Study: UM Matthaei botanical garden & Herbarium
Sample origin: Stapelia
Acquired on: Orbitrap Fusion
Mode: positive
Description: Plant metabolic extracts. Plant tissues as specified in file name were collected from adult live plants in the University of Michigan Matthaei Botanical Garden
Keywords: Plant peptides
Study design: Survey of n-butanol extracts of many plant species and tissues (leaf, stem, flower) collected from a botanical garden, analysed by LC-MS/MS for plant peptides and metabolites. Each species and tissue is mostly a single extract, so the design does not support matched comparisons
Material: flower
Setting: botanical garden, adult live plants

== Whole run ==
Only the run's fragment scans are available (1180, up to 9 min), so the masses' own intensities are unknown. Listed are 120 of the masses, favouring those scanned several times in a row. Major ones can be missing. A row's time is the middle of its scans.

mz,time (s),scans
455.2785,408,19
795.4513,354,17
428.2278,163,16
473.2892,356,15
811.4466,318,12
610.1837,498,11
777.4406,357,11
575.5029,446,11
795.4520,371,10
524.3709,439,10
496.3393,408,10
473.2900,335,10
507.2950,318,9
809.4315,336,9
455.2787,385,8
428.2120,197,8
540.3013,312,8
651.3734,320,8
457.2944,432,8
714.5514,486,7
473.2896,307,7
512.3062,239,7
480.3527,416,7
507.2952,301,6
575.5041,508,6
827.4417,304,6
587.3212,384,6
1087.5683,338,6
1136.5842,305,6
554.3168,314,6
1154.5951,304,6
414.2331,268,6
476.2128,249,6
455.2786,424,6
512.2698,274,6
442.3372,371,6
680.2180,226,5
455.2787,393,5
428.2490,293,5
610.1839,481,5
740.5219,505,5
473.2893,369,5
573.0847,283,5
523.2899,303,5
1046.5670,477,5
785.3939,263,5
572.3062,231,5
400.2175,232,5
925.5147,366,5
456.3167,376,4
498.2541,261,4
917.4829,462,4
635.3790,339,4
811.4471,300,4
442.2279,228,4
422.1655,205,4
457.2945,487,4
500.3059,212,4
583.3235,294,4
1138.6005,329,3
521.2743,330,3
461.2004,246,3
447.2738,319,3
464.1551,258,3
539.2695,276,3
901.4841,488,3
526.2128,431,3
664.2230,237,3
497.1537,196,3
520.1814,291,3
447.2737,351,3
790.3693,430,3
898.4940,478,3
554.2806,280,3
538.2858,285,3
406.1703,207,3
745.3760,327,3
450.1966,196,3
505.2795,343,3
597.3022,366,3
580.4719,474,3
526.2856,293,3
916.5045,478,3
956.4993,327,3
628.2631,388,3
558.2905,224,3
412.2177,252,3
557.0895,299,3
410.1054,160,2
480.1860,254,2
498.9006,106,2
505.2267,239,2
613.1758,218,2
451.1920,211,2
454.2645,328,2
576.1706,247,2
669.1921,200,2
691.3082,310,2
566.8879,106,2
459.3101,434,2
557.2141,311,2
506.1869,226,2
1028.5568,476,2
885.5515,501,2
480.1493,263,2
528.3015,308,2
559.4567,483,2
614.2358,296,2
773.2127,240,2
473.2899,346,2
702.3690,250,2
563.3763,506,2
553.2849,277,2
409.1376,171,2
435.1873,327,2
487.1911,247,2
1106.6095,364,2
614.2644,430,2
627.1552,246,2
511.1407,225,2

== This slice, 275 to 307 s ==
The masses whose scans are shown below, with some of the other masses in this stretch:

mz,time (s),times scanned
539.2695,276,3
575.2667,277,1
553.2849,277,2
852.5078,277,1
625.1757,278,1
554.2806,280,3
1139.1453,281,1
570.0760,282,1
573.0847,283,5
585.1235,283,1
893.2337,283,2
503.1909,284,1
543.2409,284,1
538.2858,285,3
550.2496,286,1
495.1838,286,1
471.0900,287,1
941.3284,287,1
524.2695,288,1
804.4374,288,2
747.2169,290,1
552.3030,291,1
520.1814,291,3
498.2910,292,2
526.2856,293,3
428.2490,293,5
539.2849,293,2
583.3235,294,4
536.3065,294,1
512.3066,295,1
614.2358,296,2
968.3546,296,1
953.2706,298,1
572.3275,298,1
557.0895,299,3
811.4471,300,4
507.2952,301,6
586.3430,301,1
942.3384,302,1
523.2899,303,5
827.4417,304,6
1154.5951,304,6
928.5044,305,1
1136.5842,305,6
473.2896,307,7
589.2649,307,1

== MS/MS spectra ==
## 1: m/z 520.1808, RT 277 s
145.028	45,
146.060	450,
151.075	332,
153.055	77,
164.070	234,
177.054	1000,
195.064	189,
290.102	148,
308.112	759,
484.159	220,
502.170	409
Composition C25H30NO11+; not identified further.
Assigned peaks:
m/z 145.028 C9H5O2+
m/z 146.060 C9H8NO+
m/z 151.075 C9H11O2+
m/z 153.055 C8H9O3+
m/z 164.070 C9H10NO2+
m/z 177.054 C10H9O3+
m/z 290.102 C15H16NO5+
m/z 308.112 C15H18NO6+
m/z 484.159 C25H26NO9+
m/z 502.170 C25H28NO10+

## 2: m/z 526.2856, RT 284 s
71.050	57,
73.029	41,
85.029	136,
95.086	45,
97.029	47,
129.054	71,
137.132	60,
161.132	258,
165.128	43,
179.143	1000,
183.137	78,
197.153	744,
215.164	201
Likely formula C23H40O12 ([M+NH4]+, ion C23H44NO12+).
Assigned peaks:
m/z 71.050 C4H7O+
m/z 73.029 C3H5O2+
m/z 85.029 C4H5O2+
m/z 95.086 C7H11+
m/z 97.029 C5H5O2+
m/z 129.054 C6H9O3+
m/z 137.132 C10H17+
m/z 161.132 C12H17+
m/z 165.128 C11H17O+
m/z 179.143 C12H19O+
m/z 183.137 C11H19O2+
m/z 197.153 C12H21O2+
m/z 215.164 C12H23O3+

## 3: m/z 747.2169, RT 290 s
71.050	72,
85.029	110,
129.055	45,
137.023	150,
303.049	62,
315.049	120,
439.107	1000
By mass alone: 85.029 C4H5O2+, 71.050 C4H7O+. Formula candidates: C28H43O23+ 0.42; C26H44NaO23+ 0.31; C35H39O18+ 0.21. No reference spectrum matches.

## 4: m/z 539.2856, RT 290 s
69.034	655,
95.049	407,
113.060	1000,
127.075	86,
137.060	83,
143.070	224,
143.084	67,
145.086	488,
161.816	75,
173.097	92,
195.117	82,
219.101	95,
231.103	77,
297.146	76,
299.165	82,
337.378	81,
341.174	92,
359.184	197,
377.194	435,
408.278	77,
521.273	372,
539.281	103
Likely formula C28H42O10 ([M+H]+, ion C28H43O10+).
Assigned peaks:
m/z 69.034 C4H5O+
m/z 95.049 C6H7O+
m/z 113.060 C6H9O2+
m/z 127.075 C7H11O2+
m/z 137.060 C8H9O2+
m/z 143.070 C7H11O3+
m/z 145.086 C7H13O3+
m/z 173.097 C12H13O+
m/z 195.117 C15H15+
m/z 219.101 C13H15O3+
m/z 299.165 C19H23O3+
m/z 359.184 C21H27O5+
m/z 521.273 C28H41O9+
m/z 539.281 precursor
Chance of each structure for C28H42O10 [M+H]+:
COC1CC(OC2CCC3(C)C4CCC5=COC6(C)OCC(OC(=O)C4CC(O)C3(O)C2)C56)OC(C)C1O, p=0.19
not listed, p=0.81

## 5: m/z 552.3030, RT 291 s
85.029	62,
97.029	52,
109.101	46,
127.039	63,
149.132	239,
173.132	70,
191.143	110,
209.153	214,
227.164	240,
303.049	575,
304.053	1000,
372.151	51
Ion formula probably C25H46NO12+.
Assigned peaks:
m/z 85.029 C4H5O2+
m/z 97.029 C5H5O2+
m/z 109.101 C8H13+
m/z 127.039 C6H7O3+
m/z 149.132 C11H17+
m/z 173.132 C13H17+
m/z 191.143 C13H19O+
m/z 209.153 C13H21O2+
m/z 227.164 C13H23O3+
m/z 303.049 C15H11O7+
m/z 304.053 C7H14NO12+
m/z 372.151 C13H26NO11+

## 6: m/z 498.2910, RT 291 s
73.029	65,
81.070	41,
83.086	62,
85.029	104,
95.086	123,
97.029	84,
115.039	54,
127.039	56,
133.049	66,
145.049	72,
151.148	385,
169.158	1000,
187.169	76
Level 3: related to the [M+NH4]+ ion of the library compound, CC(O)C=CC1C(C)CC(OC2OC(COC3OCC(O)(CO)C3O)C(O)C(O)C2O)CC1(C)C, with -C2H2 (-26.0157 Da). Ion C22H44NO11+, neutral C22H40O11. The formula is firmer than the structure.
Assigned peaks:
m/z 81.070 C6H9+
m/z 83.086 C6H11+
m/z 85.029 C4H5O2+
m/z 95.086 C7H11+
m/z 97.029 C5H5O2+
m/z 115.039 C5H7O3+
m/z 127.039 C6H7O3+
m/z 133.049 C5H9O4+
m/z 145.049 C6H9O4+
m/z 151.148 C11H19+
m/z 169.158 C11H21O+
m/z 187.169 C11H23O2+

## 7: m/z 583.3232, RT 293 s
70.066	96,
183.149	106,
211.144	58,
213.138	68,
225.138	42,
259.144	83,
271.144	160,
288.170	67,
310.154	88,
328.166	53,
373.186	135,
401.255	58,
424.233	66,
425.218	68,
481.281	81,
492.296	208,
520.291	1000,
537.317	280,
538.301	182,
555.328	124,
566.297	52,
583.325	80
Likely formula C30H42N6O6 ([M+H]+, ion C30H43N6O6+).
Assigned peaks:
m/z 70.066 C4H8N+
m/z 183.149 C10H19N2O+
m/z 211.144 C11H19N2O2+
m/z 213.138 C14H17N2+
m/z 225.138 C15H17N2+
m/z 259.144 C15H19N2O2+
m/z 271.144 C16H19N2O2+
m/z 288.170 C16H22N3O2+
m/z 310.154 C18H20N3O2+
m/z 328.166 C18H22N3O3+
m/z 373.186 C19H25N4O4+
m/z 401.255 C22H33N4O3+
m/z 424.233 C23H30N5O3+
m/z 425.218 C23H29N4O4+
m/z 481.281 C27H37N4O4+
m/z 492.296 C28H38N5O3+
m/z 520.291 C29H38N5O4+
m/z 537.317 C29H41N6O4+
m/z 538.301 C29H40N5O5+
m/z 555.328 C29H43N6O5+
m/z 566.297 C30H40N5O6+
m/z 583.325 precursor

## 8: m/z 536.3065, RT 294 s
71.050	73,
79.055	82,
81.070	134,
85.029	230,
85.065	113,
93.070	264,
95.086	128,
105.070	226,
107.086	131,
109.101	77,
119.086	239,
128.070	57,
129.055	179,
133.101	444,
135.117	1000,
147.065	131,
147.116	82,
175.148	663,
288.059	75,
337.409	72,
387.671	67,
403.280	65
Likely formula C25H42O11 ([M+NH4]+, ion C25H46NO11+).
Assigned peaks:
m/z 71.050 C4H7O+
m/z 79.055 C6H7+
m/z 81.070 C6H9+
m/z 85.029 C4H5O2+
m/z 85.065 C5H9O+
m/z 93.070 C7H9+
m/z 95.086 C7H11+
m/z 105.070 C8H9+
m/z 107.086 C8H11+
m/z 109.101 C8H13+
m/z 119.086 C9H11+
m/z 129.055 C6H9O3+
m/z 133.101 C10H13+
m/z 135.117 C10H15+
m/z 147.065 C6H11O4+
m/z 147.116 C11H15+
m/z 175.148 C13H19+
Chance of each structure for C25H42O11 [M+NH4]+:
Gusanlungionoside D, CC1=CC(=O)CC(C)(C)C1CCC(C)OC1OC(CO)C(O)C(O)C1OC1OC(C)C(O)C(O)C1O, p=0.34
Blumenol C O-[rhamnosyl-(1->6)-glucoside], CC1=CC(=O)CC(C)(C)C1CCC(C)OC1OC(COC2OC(C)C(O)C(O)C2O)C(O)C(O)C1O, p=0.07
not listed, p=0.59

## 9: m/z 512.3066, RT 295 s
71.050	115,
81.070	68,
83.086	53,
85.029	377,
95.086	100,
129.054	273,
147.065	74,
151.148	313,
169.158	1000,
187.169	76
Ion formula probably C23H46NO11+.
Assigned peaks:
m/z 71.050 C4H7O+
m/z 81.070 C6H9+
m/z 83.086 C6H11+
m/z 85.029 C4H5O2+
m/z 95.086 C7H11+
m/z 129.054 C6H9O3+
m/z 147.065 C6H11O4+
m/z 151.148 C11H19+
m/z 169.158 C11H21O+
m/z 187.169 C11H23O2+

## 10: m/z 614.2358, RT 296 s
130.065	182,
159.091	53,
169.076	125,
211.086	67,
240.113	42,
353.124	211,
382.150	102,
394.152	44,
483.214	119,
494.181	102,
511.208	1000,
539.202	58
By mass alone: 159.091 C10H11N2+, 130.065 C9H8N+. No formula scored well. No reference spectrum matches.

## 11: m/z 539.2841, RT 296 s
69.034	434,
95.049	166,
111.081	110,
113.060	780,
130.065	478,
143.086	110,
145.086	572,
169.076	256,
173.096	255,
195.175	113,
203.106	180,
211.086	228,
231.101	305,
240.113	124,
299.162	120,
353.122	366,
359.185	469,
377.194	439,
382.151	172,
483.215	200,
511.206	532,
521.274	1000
Ion formula probably C28H43O10+.
Assigned peaks:
m/z 69.034 C4H5O+
m/z 95.049 C6H7O+
m/z 111.081 C7H11O+
m/z 113.060 C6H9O2+
m/z 143.086 C11H11+
m/z 145.086 C7H13O3+
m/z 173.096 C12H13O+
m/z 195.175 C13H23O+
m/z 203.106 C13H15O2+
m/z 231.101 C14H15O3+
m/z 353.122 C17H21O8+
m/z 359.185 C21H27O5+
m/z 521.274 C28H41O9+

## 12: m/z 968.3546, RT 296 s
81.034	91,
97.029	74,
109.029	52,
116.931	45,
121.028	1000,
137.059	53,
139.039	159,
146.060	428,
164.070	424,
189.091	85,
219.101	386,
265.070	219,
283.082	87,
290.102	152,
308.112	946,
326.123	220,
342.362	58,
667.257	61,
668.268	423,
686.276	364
By mass alone: 109.029 C6H5O2+, 97.029 C5H5O2+, 81.034 C5H5O+. No formula scored well. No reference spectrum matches.

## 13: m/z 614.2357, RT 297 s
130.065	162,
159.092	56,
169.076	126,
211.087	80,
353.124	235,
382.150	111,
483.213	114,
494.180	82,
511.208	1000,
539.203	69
By mass alone: 159.092 C10H11N2+, 130.065 C9H8N+. No formula scored well. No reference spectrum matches.

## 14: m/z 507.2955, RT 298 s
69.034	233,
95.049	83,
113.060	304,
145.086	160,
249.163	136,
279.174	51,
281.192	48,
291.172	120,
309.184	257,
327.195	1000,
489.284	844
Likely formula C28H42O8 ([M+H]+, ion C28H43O8+).
Assigned peaks:
m/z 69.034 C4H5O+
m/z 95.049 C6H7O+
m/z 113.060 C6H9O2+
m/z 145.086 C7H13O3+
m/z 249.163 C19H21+
m/z 327.195 C21H27O3+
m/z 489.284 C28H41O7+
Chance of each structure for C28H42O8 [M+H]+:
COC1CC(OC2CCC3(C)C(=CCC4C3C(=O)C3(O)OC(C)C5CCC4(O)C53C)C2)OC(C)C1O, p=0.07
COC1CC(OC2CCC3(C)C(=CCC4(O)C3C(=O)C3OC(C)C5CCC4(O)C35C)C2)OC(C)C1O, p=0.06
not listed, p=0.87

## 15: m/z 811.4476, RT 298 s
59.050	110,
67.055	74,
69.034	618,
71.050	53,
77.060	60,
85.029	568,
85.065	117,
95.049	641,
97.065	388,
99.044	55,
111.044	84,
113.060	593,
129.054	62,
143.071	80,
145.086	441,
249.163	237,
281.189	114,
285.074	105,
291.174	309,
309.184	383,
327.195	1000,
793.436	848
Likely formula C42H66O15 ([M+H]+, ion C42H67O15+).
Assigned peaks:
m/z 59.050 C3H7O+
m/z 67.055 C5H7+
m/z 69.034 C4H5O+
m/z 71.050 C4H7O+
m/z 77.060 C3H9O2+
m/z 85.029 C4H5O2+
m/z 85.065 C5H9O+
m/z 95.049 C6H7O+
m/z 97.065 C6H9O+
m/z 99.044 C5H7O2+
m/z 111.044 C6H7O2+
m/z 113.060 C6H9O2+
m/z 129.054 C6H9O3+
m/z 143.071 C7H11O3+
m/z 145.086 C7H13O3+
m/z 249.163 C19H21+
m/z 291.174 C21H23O+
m/z 309.184 C21H25O2+
m/z 327.195 C21H27O3+
m/z 793.436 C42H65O14+

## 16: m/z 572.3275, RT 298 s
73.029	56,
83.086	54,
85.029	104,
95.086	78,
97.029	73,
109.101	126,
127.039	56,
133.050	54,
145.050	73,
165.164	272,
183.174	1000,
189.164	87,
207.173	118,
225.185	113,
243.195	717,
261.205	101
Ion formula probably C25H50NO13+.
Assigned peaks:
m/z 73.029 C3H5O2+
m/z 83.086 C6H11+
m/z 85.029 C4H5O2+
m/z 95.086 C7H11+
m/z 97.029 C5H5O2+
m/z 109.101 C8H13+
m/z 127.039 C6H7O3+
m/z 133.050 C5H9O4+
m/z 145.050 C6H9O4+
m/z 165.164 C12H21+
m/z 183.174 C12H23O+
m/z 189.164 C14H21+
m/z 225.185 C14H25O2+
m/z 243.195 C14H27O3+

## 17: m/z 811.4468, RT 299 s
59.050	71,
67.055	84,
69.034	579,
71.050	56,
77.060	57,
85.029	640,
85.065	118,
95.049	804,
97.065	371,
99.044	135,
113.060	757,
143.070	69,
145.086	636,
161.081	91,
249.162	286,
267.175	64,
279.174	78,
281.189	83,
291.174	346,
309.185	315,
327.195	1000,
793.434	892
Likely formula C42H66O15 ([M+H]+, ion C42H67O15+).
Assigned peaks:
m/z 59.050 C3H7O+
m/z 67.055 C5H7+
m/z 69.034 C4H5O+
m/z 71.050 C4H7O+
m/z 77.060 C3H9O2+
m/z 85.029 C4H5O2+
m/z 85.065 C5H9O+
m/z 95.049 C6H7O+
m/z 97.065 C6H9O+
m/z 99.044 C5H7O2+
m/z 113.060 C6H9O2+
m/z 143.070 C7H11O3+
m/z 145.086 C7H13O3+
m/z 161.081 C7H13O4+
m/z 267.175 C19H23O+
m/z 279.174 C20H23O+
m/z 281.189 C20H25O+
m/z 291.174 C21H23O+
m/z 309.185 C21H25O2+
m/z 327.195 C21H27O3+
m/z 793.434 C42H65O14+

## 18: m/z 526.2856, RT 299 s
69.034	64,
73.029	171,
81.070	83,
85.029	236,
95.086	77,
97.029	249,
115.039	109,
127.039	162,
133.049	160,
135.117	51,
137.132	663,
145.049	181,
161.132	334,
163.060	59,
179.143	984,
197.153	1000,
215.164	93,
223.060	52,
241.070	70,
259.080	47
Likely formula C23H40O12 ([M+NH4]+, ion C23H44NO12+).
Assigned peaks:
m/z 69.034 C4H5O+
m/z 73.029 C3H5O2+
m/z 81.070 C6H9+
m/z 85.029 C4H5O2+
m/z 95.086 C7H11+
m/z 97.029 C5H5O2+
m/z 115.039 C5H7O3+
m/z 127.039 C6H7O3+
m/z 133.049 C5H9O4+
m/z 135.117 C10H15+
m/z 137.132 C10H17+
m/z 145.049 C6H9O4+
m/z 161.132 C12H17+
m/z 163.060 C6H11O5+
m/z 179.143 C12H19O+
m/z 197.153 C12H21O2+
m/z 215.164 C12H23O3+
m/z 223.060 C11H11O5+
m/z 241.070 C11H13O6+
m/z 259.080 C11H15O7+

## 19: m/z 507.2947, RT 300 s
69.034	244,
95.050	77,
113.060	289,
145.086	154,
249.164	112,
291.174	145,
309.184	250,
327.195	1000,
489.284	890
Likely formula C28H42O8 ([M+H]+, ion C28H43O8+).
Assigned peaks:
m/z 69.034 C4H5O+
m/z 95.050 C6H7O+
m/z 113.060 C6H9O2+
m/z 145.086 C7H13O3+
m/z 249.164 C19H21+
m/z 327.195 C21H27O3+
m/z 489.284 C28H41O7+
Chance of each structure for C28H42O8 [M+H]+:
COC1CC(OC2CCC3(C)C(=CCC4C3C(=O)C3(O)OC(C)C5CCC4(O)C53C)C2)OC(C)C1O, p=0.07
COC1CC(OC2CCC3(C)C(=CCC4(O)C3C(=O)C3OC(C)C5CCC4(O)C35C)C2)OC(C)C1O, p=0.06
not listed, p=0.87

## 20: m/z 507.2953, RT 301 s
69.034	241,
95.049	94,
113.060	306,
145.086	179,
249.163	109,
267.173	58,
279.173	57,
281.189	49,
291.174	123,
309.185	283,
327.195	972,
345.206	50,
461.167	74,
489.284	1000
Likely formula C28H42O8 ([M+H]+, ion C28H43O8+).
Assigned peaks:
m/z 69.034 C4H5O+
m/z 95.049 C6H7O+
m/z 113.060 C6H9O2+
m/z 145.086 C7H13O3+
m/z 249.163 C19H21+
m/z 281.189 C20H25O+
m/z 327.195 C21H27O3+
m/z 345.206 C21H29O4+
m/z 489.284 C28H41O7+
Chance of each structure for C28H42O8 [M+H]+:
COC1CC(OC2CCC3(C)C(=CCC4C3C(=O)C3(O)OC(C)C5CCC4(O)C53C)C2)OC(C)C1O, p=0.07
COC1CC(OC2CCC3(C)C(=CCC4(O)C3C(=O)C3OC(C)C5CCC4(O)C35C)C2)OC(C)C1O, p=0.06
not listed, p=0.87

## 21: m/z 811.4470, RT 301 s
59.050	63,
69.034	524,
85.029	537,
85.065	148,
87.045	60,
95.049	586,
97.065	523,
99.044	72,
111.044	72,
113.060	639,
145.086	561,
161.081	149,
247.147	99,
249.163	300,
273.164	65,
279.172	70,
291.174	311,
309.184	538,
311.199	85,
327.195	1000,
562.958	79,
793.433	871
Likely formula C42H66O15 ([M+H]+, ion C42H67O15+). Class: Steroids and steroid derivatives.
Assigned peaks:
m/z 59.050 C3H7O+
m/z 69.034 C4H5O+
m/z 85.029 C4H5O2+
m/z 85.065 C5H9O+
m/z 87.045 C4H7O2+
m/z 95.049 C6H7O+
m/z 97.065 C6H9O+
m/z 99.044 C5H7O2+
m/z 111.044 C6H7O2+
m/z 113.060 C6H9O2+
m/z 145.086 C7H13O3+
m/z 161.081 C7H13O4+
m/z 249.163 C19H21+
m/z 273.164 C21H21+
m/z 291.174 C21H23O+
m/z 309.184 C21H25O2+
m/z 327.195 C21H27O3+

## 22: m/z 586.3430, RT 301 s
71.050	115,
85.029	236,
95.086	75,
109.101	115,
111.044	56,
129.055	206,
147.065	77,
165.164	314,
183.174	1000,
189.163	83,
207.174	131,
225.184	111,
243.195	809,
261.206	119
Ion formula probably C26H52NO13+.
Assigned peaks:
m/z 71.050 C4H7O+
m/z 85.029 C4H5O2+
m/z 95.086 C7H11+
m/z 109.101 C8H13+
m/z 111.044 C6H7O2+
m/z 129.055 C6H9O3+
m/z 147.065 C6H11O4+
m/z 165.164 C12H21+
m/z 183.174 C12H23O+
m/z 189.163 C14H21+
m/z 207.174 C14H23O+
m/z 243.195 C14H27O3+
m/z 261.206 C14H29O4+
Chance of each structure for C26H48O13 [M+NH4]+:
CC1OC(C(C)(C)C)C(OC2OC(CC(C)(C)C)C(O)C(O)C2OC2OC(CO)C(O)C(O)C2O)C(O)C1O, p=0.10
not listed, p=0.90

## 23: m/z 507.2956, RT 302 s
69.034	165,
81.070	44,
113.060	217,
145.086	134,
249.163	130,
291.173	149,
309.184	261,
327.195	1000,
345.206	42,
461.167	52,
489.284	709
Likely formula C28H42O8 ([M+H]+, ion C28H43O8+).
Assigned peaks:
m/z 69.034 C4H5O+
m/z 81.070 C6H9+
m/z 113.060 C6H9O2+
m/z 145.086 C7H13O3+
m/z 327.195 C21H27O3+
m/z 345.206 C21H29O4+
m/z 489.284 C28H41O7+
Chance of each structure for C28H42O8 [M+H]+:
COC1CC(OC2CCC3(C)C(=CCC4C3C(=O)C3(O)OC(C)C5CCC4(O)C53C)C2)OC(C)C1O, p=0.07
COC1CC(OC2CCC3(C)C(=CCC4(O)C3C(=O)C3OC(C)C5CCC4(O)C35C)C2)OC(C)C1O, p=0.06
not listed, p=0.87

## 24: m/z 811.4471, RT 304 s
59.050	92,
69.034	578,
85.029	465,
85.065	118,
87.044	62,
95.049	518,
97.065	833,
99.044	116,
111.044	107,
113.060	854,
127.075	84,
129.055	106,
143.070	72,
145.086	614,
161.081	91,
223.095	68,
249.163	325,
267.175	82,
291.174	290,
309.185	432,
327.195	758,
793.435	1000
Likely formula C42H66O15 ([M+H]+, ion C42H67O15+).
Assigned peaks:
m/z 59.050 C3H7O+
m/z 69.034 C4H5O+
m/z 85.029 C4H5O2+
m/z 85.065 C5H9O+
m/z 87.044 C4H7O2+
m/z 95.049 C6H7O+
m/z 97.065 C6H9O+
m/z 99.044 C5H7O2+
m/z 111.044 C6H7O2+
m/z 113.060 C6H9O2+
m/z 127.075 C7H11O2+
m/z 129.055 C6H9O3+
m/z 143.070 C7H11O3+
m/z 145.086 C7H13O3+
m/z 161.081 C7H13O4+
m/z 249.163 C19H21+
m/z 267.175 C19H23O+
m/z 291.174 C21H23O+
m/z 309.185 C21H25O2+
m/z 327.195 C21H27O3+
m/z 793.435 C42H65O14+

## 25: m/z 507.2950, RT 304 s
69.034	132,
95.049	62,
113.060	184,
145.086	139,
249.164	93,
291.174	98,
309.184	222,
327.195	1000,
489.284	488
Likely formula C28H42O8 ([M+H]+, ion C28H43O8+).
Assigned peaks:
m/z 69.034 C4H5O+
m/z 95.049 C6H7O+
m/z 113.060 C6H9O2+
m/z 145.086 C7H13O3+
m/z 249.164 C19H21+
m/z 327.195 C21H27O3+
m/z 489.284 C28H41O7+
Chance of each structure for C28H42O8 [M+H]+:
COC1CC(OC2CCC3(C)C(=CCC4C3C(=O)C3(O)OC(C)C5CCC4(O)C53C)C2)OC(C)C1O, p=0.07
COC1CC(OC2CCC3(C)C(=CCC4(O)C3C(=O)C3OC(C)C5CCC4(O)C35C)C2)OC(C)C1O, p=0.06
not listed, p=0.87

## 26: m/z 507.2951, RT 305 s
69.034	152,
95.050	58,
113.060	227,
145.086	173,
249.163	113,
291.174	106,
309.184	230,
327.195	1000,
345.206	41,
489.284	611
Likely formula C28H42O8 ([M+H]+, ion C28H43O8+). Class: Steroids and steroid derivatives.
Assigned peaks:
m/z 69.034 C4H5O+
m/z 95.050 C6H7O+
m/z 113.060 C6H9O2+
m/z 145.086 C7H13O3+
m/z 249.163 C19H21+
m/z 327.195 C21H27O3+
m/z 345.206 C21H29O4+
m/z 489.284 C28H41O7+
Chance of each structure for C28H42O8 [M+H]+:
COC1CC(OC2CCC3(C)C(=CCC4C3C(=O)C3(O)OC(C)C5CCC4(O)C53C)C2)OC(C)C1O, p=0.07
COC1CC(OC2CCC3(C)C(=CCC4(O)C3C(=O)C3OC(C)C5CCC4(O)C35C)C2)OC(C)C1O, p=0.06
not listed, p=0.87

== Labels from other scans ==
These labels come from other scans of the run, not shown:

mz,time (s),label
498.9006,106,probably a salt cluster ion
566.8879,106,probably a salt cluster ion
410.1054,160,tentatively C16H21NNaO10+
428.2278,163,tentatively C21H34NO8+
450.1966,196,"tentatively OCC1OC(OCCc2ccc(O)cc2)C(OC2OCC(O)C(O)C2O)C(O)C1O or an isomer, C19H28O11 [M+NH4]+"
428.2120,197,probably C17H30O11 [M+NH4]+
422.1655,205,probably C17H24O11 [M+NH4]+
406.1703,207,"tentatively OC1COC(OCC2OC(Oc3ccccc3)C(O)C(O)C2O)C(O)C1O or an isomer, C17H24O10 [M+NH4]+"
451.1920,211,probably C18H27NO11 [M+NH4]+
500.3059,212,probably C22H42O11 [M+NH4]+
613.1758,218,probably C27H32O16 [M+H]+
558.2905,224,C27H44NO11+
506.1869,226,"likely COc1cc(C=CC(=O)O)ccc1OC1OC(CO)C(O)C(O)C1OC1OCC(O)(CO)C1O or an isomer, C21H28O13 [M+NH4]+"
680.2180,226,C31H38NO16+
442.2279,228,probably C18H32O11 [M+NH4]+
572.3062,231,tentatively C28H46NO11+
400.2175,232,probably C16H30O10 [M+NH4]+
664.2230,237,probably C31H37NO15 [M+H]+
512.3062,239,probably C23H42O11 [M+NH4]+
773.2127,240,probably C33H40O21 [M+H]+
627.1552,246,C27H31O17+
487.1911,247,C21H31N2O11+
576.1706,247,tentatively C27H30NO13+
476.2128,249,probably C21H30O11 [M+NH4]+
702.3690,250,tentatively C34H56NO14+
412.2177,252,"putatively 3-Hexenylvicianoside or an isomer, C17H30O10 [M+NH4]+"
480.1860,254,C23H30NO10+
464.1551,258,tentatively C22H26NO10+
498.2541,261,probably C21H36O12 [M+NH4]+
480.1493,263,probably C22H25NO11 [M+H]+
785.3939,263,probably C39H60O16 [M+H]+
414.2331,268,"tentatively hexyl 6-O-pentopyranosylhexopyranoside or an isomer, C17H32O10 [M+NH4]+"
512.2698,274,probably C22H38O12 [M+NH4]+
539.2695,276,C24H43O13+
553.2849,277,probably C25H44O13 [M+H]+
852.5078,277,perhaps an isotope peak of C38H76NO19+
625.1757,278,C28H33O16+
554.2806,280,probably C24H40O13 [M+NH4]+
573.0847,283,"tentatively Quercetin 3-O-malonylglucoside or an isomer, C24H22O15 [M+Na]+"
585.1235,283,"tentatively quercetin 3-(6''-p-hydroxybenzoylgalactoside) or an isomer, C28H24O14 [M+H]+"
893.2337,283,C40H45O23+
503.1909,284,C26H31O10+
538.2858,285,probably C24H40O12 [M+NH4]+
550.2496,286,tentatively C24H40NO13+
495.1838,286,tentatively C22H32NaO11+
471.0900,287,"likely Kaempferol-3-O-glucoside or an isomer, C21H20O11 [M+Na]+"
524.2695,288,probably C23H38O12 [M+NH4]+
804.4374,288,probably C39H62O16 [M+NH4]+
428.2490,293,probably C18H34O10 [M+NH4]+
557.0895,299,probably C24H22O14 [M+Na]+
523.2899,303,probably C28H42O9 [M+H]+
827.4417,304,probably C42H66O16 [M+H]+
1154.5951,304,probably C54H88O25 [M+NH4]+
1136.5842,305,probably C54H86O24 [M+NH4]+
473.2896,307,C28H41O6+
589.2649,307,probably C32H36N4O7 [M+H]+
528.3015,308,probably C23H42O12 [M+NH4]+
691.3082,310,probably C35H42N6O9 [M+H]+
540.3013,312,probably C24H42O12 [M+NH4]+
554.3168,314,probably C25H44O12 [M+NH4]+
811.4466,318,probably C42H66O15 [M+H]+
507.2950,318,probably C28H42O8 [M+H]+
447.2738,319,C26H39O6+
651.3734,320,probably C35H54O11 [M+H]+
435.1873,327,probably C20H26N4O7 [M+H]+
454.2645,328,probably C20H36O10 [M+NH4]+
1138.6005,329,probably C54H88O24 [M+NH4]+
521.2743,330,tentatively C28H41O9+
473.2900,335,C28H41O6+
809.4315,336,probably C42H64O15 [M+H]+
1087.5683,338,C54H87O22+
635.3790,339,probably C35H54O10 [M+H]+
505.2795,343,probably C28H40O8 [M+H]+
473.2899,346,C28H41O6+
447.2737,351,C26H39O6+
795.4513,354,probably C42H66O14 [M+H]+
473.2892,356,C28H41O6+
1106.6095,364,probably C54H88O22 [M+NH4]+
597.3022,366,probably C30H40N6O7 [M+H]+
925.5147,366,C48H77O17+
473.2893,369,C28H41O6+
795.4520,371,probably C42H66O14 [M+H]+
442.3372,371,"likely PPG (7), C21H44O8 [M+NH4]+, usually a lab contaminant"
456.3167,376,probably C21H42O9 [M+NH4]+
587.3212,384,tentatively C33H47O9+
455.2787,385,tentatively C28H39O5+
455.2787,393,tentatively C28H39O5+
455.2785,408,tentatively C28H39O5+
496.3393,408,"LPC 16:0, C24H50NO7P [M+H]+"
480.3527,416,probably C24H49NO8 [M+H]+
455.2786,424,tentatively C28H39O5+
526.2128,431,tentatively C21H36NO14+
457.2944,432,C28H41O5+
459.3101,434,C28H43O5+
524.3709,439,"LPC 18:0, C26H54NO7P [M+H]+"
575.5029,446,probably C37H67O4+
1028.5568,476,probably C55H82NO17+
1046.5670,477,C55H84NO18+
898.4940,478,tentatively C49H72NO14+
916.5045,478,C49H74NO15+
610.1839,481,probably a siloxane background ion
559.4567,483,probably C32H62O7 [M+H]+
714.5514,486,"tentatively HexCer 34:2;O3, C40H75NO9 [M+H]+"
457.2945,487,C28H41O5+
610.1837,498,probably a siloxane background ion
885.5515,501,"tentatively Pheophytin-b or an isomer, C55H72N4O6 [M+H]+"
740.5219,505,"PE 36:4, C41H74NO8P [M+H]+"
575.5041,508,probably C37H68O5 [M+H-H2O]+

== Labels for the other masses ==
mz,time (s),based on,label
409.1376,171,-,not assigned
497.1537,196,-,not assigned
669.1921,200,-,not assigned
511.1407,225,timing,probably [M+Na]+ of the molecule that gives 506.1869 (C21H28O13)
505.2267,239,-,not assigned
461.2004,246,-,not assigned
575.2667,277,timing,probably [M+Na]+ of the molecule that gives 553.2849 (C25H44O13)
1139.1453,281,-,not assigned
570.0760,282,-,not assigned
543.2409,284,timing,probably [M+Na]+ of the molecule that gives 538.2858 (C24H40O12)
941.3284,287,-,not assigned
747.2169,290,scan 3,not assigned
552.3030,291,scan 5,tentatively C25H46NO12+
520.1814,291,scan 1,C25H30NO11+
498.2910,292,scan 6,probably C22H40O11 [M+NH4]+
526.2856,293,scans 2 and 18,probably C23H40O12 [M+NH4]+
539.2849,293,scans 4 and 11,probably C28H42O10 [M+H]+
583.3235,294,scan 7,probably C30H42N6O6 [M+H]+
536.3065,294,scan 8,probably C25H42O11 [M+NH4]+
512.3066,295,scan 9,tentatively C23H46NO11+
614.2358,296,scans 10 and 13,not assigned
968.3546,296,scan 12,not assigned
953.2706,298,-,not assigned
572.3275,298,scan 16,tentatively C25H50NO13+
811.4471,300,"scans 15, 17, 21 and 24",probably C42H66O15 [M+H]+
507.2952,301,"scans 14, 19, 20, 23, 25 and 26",probably C28H42O8 [M+H]+
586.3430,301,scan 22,tentatively C26H52NO13+
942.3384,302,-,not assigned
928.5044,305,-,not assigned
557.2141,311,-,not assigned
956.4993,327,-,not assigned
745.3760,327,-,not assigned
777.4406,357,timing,probably [M+H-H2O]+ of the molecule that gives 795.4513 (C42H66O14)
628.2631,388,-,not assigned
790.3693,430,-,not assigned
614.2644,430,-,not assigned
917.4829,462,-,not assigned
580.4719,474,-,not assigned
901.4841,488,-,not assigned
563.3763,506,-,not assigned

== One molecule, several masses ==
- At 226 s, 2 masses probably come from one molecule, likely COc1cc(C=CC(=O)O)ccc1OC1OC(CO)C(O)C(O)C1OC1OCC(O)(CO)C1O or an isomer (C21H28O13): 506.1869 [M+NH4]+ and 511.1407 [M+Na]+.
- At 277 s, 2 masses probably come from one molecule, C25H44O13: 553.2849 [M+H]+ and 575.2667 [M+Na]+.
- At 285 s, 2 masses probably come from one molecule, C24H40O12: 538.2858 [M+NH4]+ and 543.2409 [M+Na]+.
- At 354 s, 2 masses probably come from one molecule, C42H66O14: 795.4513 [M+H]+ and 777.4406 [M+H-H2O]+.